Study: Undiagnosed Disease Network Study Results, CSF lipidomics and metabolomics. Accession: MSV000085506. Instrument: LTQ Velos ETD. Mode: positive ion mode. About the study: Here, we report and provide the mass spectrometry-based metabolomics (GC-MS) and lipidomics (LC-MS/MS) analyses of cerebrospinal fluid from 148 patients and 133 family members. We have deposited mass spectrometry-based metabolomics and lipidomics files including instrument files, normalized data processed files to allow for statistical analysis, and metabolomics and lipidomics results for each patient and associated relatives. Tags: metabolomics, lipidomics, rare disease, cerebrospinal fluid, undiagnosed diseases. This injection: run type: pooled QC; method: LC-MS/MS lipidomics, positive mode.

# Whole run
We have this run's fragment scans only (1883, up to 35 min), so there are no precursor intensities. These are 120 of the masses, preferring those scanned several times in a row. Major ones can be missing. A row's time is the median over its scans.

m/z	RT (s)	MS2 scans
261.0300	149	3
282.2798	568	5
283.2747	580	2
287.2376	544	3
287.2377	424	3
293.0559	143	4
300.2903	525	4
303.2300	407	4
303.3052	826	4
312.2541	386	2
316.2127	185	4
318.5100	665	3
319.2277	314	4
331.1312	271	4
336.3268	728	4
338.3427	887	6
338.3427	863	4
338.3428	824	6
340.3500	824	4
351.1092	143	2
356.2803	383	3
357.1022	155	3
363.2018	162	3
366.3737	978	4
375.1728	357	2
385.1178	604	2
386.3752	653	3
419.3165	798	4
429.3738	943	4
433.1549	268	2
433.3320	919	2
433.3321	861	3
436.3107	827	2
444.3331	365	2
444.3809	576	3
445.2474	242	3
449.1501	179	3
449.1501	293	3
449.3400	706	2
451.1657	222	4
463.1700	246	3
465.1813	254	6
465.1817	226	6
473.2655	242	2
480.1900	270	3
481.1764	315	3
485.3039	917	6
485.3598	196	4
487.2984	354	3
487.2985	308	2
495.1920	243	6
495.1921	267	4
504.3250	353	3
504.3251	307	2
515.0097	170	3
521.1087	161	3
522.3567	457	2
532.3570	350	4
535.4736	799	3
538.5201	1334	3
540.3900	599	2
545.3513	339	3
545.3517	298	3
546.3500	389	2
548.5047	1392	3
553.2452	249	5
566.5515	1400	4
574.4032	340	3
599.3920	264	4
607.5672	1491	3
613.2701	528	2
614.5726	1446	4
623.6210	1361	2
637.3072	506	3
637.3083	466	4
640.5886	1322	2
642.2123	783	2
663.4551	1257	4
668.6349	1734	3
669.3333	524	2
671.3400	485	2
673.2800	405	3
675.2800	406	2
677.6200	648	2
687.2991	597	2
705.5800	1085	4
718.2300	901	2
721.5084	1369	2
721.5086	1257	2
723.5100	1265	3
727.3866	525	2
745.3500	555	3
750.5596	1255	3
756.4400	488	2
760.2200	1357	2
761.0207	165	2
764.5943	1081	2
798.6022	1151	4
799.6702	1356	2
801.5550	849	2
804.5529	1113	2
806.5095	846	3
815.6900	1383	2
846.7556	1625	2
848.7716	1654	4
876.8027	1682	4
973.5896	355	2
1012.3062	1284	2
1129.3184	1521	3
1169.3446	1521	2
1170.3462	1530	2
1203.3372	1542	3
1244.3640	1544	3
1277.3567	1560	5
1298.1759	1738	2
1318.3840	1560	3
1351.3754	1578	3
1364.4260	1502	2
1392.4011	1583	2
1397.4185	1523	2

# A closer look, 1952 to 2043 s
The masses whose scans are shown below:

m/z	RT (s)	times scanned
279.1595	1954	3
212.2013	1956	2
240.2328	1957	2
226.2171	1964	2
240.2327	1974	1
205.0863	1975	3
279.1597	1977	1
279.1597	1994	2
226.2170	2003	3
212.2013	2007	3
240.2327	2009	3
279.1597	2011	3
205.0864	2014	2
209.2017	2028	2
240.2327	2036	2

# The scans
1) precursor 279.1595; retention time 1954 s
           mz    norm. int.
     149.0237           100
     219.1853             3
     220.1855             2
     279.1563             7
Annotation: C16H23O4+; most likely C16H22O4 as [M+H]+. No structure assigned. (p = 0.82). Class: Benzene and substituted derivatives.
Structure candidates for C16H22O4 [M+H]+, most likely first: 0.35 Dibutyl phthalate, CCCCOC(=O)c1ccccc1C(=O)OCCCC; 0.07 Diisobutyl phthalate, CC(C)COC(=O)c1ccccc1C(=O)OCC(C)C; 0.07 Octyl hydrogen phthalate, CCCCCCCCOC(=O)c1ccccc1C(=O)O; 0.03 2-Methyl butyl propyl phthalate, CCCOC(=O)c1ccccc1C(=O)OCC(C)CC; 0.48 none of these
Peak formulas, by exact mass: 149.0237 C8H5O3+ (loss of C8H18O)

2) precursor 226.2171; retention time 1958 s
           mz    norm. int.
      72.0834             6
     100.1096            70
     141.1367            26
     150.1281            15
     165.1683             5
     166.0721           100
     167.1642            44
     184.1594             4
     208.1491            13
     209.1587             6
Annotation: Best ion formula, uncertain: C14H28NO+. A better scan would help confirm this.

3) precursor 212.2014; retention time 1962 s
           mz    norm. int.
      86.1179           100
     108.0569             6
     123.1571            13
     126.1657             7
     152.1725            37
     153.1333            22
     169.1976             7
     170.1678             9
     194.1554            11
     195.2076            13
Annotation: Best ion formula, uncertain: C13H26NO+. A better scan would help confirm this.

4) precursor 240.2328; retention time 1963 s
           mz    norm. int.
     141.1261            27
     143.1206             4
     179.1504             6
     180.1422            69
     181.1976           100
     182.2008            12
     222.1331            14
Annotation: Best ion formula, uncertain: C15H30NO+. A better scan would help confirm this.

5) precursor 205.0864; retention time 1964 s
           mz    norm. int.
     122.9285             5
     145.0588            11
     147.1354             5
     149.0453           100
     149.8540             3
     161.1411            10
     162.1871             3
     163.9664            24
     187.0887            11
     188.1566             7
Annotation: Best ion formula, uncertain: C12H13O3+. A better scan would help confirm this. Much of the strong signal is not assigned to this ion.

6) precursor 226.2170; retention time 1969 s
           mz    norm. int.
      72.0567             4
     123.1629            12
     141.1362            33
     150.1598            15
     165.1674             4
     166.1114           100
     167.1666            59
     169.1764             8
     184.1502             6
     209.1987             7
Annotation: Best ion formula, uncertain: C14H28NO+. A better scan would help confirm this.

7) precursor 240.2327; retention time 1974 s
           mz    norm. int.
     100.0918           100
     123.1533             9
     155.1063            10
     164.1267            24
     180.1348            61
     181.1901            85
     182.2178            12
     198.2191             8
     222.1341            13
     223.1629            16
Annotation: Best ion formula, uncertain: C15H30NO+. A better scan would help confirm this.

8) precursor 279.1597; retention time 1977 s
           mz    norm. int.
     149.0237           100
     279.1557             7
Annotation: C16H23O4+; most likely C16H22O4 as [M+H]+. No structure assigned. (p = 0.78). Class: Benzene and substituted derivatives.
Structure candidates for C16H22O4 [M+H]+, most likely first: 0.30 Dibutyl phthalate, CCCCOC(=O)c1ccccc1C(=O)OCCCC; 0.07 Diisobutyl phthalate, CC(C)COC(=O)c1ccccc1C(=O)OCC(C)C; 0.06 Octyl hydrogen phthalate, CCCCCCCCOC(=O)c1ccccc1C(=O)O; 0.57 none of these
Peak formulas, by exact mass: 149.0237 C8H5O3+ (loss of C8H18O)

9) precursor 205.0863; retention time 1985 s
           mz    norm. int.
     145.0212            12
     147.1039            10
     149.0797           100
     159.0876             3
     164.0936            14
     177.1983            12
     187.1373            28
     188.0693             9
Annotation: The ion is C12H13O3+. A better scan would help confirm this. Much of the strong signal is not assigned to this ion.

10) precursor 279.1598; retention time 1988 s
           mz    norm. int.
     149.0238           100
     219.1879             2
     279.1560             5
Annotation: C16H23O4+; most likely C16H22O4 as [M+H]+. No structure assigned. (p = 0.78). Class: Benzene and substituted derivatives.
Structure candidates for C16H22O4 [M+H]+, most likely first: 0.30 Dibutyl phthalate, CCCCOC(=O)c1ccccc1C(=O)OCCCC; 0.07 Diisobutyl phthalate, CC(C)COC(=O)c1ccccc1C(=O)OCC(C)C; 0.06 Octyl hydrogen phthalate, CCCCCCCCOC(=O)c1ccccc1C(=O)O; 0.57 none of these
Peak formulas, by exact mass: 149.0238 C8H5O3+ (loss of C8H18O)

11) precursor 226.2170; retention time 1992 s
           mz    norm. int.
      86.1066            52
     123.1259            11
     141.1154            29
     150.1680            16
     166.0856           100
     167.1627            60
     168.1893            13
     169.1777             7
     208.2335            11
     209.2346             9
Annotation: Best ion formula, uncertain: C14H28NO+. A better scan would help confirm this.

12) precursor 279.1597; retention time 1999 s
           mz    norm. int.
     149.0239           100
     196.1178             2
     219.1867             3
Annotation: C16H23O4+; most likely C16H22O4 as [M+H]+. No structure assigned. (p = 0.90). Class: Benzene and substituted derivatives.
Structure candidates for C16H22O4 [M+H]+, most likely first: 0.35 Dibutyl phthalate, CCCCOC(=O)c1ccccc1C(=O)OCCCC; 0.08 Diisobutyl phthalate, CC(C)COC(=O)c1ccccc1C(=O)OCC(C)C; 0.06 Octyl hydrogen phthalate, CCCCCCCCOC(=O)c1ccccc1C(=O)O; 0.51 none of these
Peak formulas, by exact mass: 149.0239 C8H5O3+ (loss of C8H18O)

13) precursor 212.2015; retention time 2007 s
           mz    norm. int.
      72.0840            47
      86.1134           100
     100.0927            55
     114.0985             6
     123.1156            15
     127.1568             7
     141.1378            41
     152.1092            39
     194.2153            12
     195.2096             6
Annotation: Best ion formula, uncertain: C13H26NO+. A better scan would help confirm this. Much of the strong signal is not assigned to this ion.

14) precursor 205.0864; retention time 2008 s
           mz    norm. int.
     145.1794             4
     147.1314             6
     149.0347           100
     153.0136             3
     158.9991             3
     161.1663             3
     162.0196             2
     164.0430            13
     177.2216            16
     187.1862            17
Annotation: Best ion formula, uncertain: C12H13O3+. A better scan would help confirm this. Much of the strong signal is not assigned to this ion.

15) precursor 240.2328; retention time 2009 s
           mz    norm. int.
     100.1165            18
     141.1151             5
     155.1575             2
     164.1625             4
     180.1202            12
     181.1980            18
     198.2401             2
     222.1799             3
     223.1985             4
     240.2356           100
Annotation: Not annotated.

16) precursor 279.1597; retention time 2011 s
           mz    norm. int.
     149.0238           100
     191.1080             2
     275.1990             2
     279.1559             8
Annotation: [M+H]+ of C16H22O4; a weak lead is Dibutyl phthalate, CCCCOC(=O)c1ccccc1C(=O)OCCCC or something close to it. (p = 0.52). Class: Benzene and substituted derivatives.
Peak formulas, by exact mass: 149.0238 C8H5O3+ (loss of C8H18O)

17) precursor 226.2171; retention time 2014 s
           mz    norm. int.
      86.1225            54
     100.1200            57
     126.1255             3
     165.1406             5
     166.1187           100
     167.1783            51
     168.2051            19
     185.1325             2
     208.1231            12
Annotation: Best ion formula, uncertain: C14H28NO+. A better scan would help confirm this.

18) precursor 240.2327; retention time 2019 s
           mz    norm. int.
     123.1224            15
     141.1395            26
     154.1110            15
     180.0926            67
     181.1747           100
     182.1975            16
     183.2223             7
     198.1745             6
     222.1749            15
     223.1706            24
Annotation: Best ion formula, uncertain: C15H30NO+. A better scan would help confirm this.

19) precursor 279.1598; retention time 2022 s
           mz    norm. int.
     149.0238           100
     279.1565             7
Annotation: C16H23O4+; most likely C16H22O4 as [M+H]+. No structure assigned. (p = 0.78). Class: Benzene and substituted derivatives.
Structure candidates for C16H22O4 [M+H]+, most likely first: 0.30 Dibutyl phthalate, CCCCOC(=O)c1ccccc1C(=O)OCCCC; 0.07 Diisobutyl phthalate, CC(C)COC(=O)c1ccccc1C(=O)OCC(C)C; 0.06 Octyl hydrogen phthalate, CCCCCCCCOC(=O)c1ccccc1C(=O)O; 0.57 none of these
Peak formulas, by exact mass: 149.0238 C8H5O3+ (loss of C8H18O)

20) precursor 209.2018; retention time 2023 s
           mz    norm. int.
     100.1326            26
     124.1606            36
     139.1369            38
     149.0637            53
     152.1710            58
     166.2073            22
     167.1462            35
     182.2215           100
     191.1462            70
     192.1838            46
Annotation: Reads as siloxane background ion. A better scan would help confirm this. (p = 0.93)

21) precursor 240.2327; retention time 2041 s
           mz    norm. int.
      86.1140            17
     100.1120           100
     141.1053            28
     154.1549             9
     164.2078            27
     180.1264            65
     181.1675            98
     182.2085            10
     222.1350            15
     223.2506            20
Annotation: Best ion formula, uncertain: C15H30NO+.

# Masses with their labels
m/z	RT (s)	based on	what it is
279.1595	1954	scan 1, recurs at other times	probably C16H22O4 [M+H]+ (perhaps background, or a peak's tail)
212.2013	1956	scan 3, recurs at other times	tentatively C13H26NO+ (perhaps background, or a peak's tail)
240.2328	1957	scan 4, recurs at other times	tentatively C15H30NO+ (perhaps background, or a peak's tail)
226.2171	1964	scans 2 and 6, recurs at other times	tentatively C14H28NO+ (perhaps background, or a peak's tail)
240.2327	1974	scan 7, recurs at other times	tentatively C15H30NO+ (perhaps background, or a peak's tail)
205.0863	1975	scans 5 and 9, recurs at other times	tentatively C12H13O3+ (the spectrum may be mixed) (perhaps background, or a peak's tail)
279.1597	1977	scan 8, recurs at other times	probably C16H22O4 [M+H]+ (perhaps background, or a peak's tail)
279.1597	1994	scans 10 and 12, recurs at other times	probably C16H22O4 [M+H]+ (perhaps background, or a peak's tail)
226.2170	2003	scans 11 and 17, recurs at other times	tentatively C14H28NO+ (perhaps background, or a peak's tail)
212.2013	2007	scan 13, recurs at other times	tentatively C13H26NO+ (the spectrum may be mixed) (perhaps background, or a peak's tail)
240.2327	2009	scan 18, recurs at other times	tentatively C15H30NO+ (perhaps background, or a peak's tail)
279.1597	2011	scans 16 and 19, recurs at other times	tentatively Dibutyl phthalate or an isomer, C16H22O4 [M+H]+, usually a lab contaminant (perhaps background, or a peak's tail)
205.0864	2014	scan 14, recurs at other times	tentatively C12H13O3+ (the spectrum may be mixed) (perhaps background, or a peak's tail)
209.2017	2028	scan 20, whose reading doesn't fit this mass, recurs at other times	not assigned (perhaps background, or a peak's tail)
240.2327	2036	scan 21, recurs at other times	tentatively C15H30NO+ (perhaps background, or a peak's tail)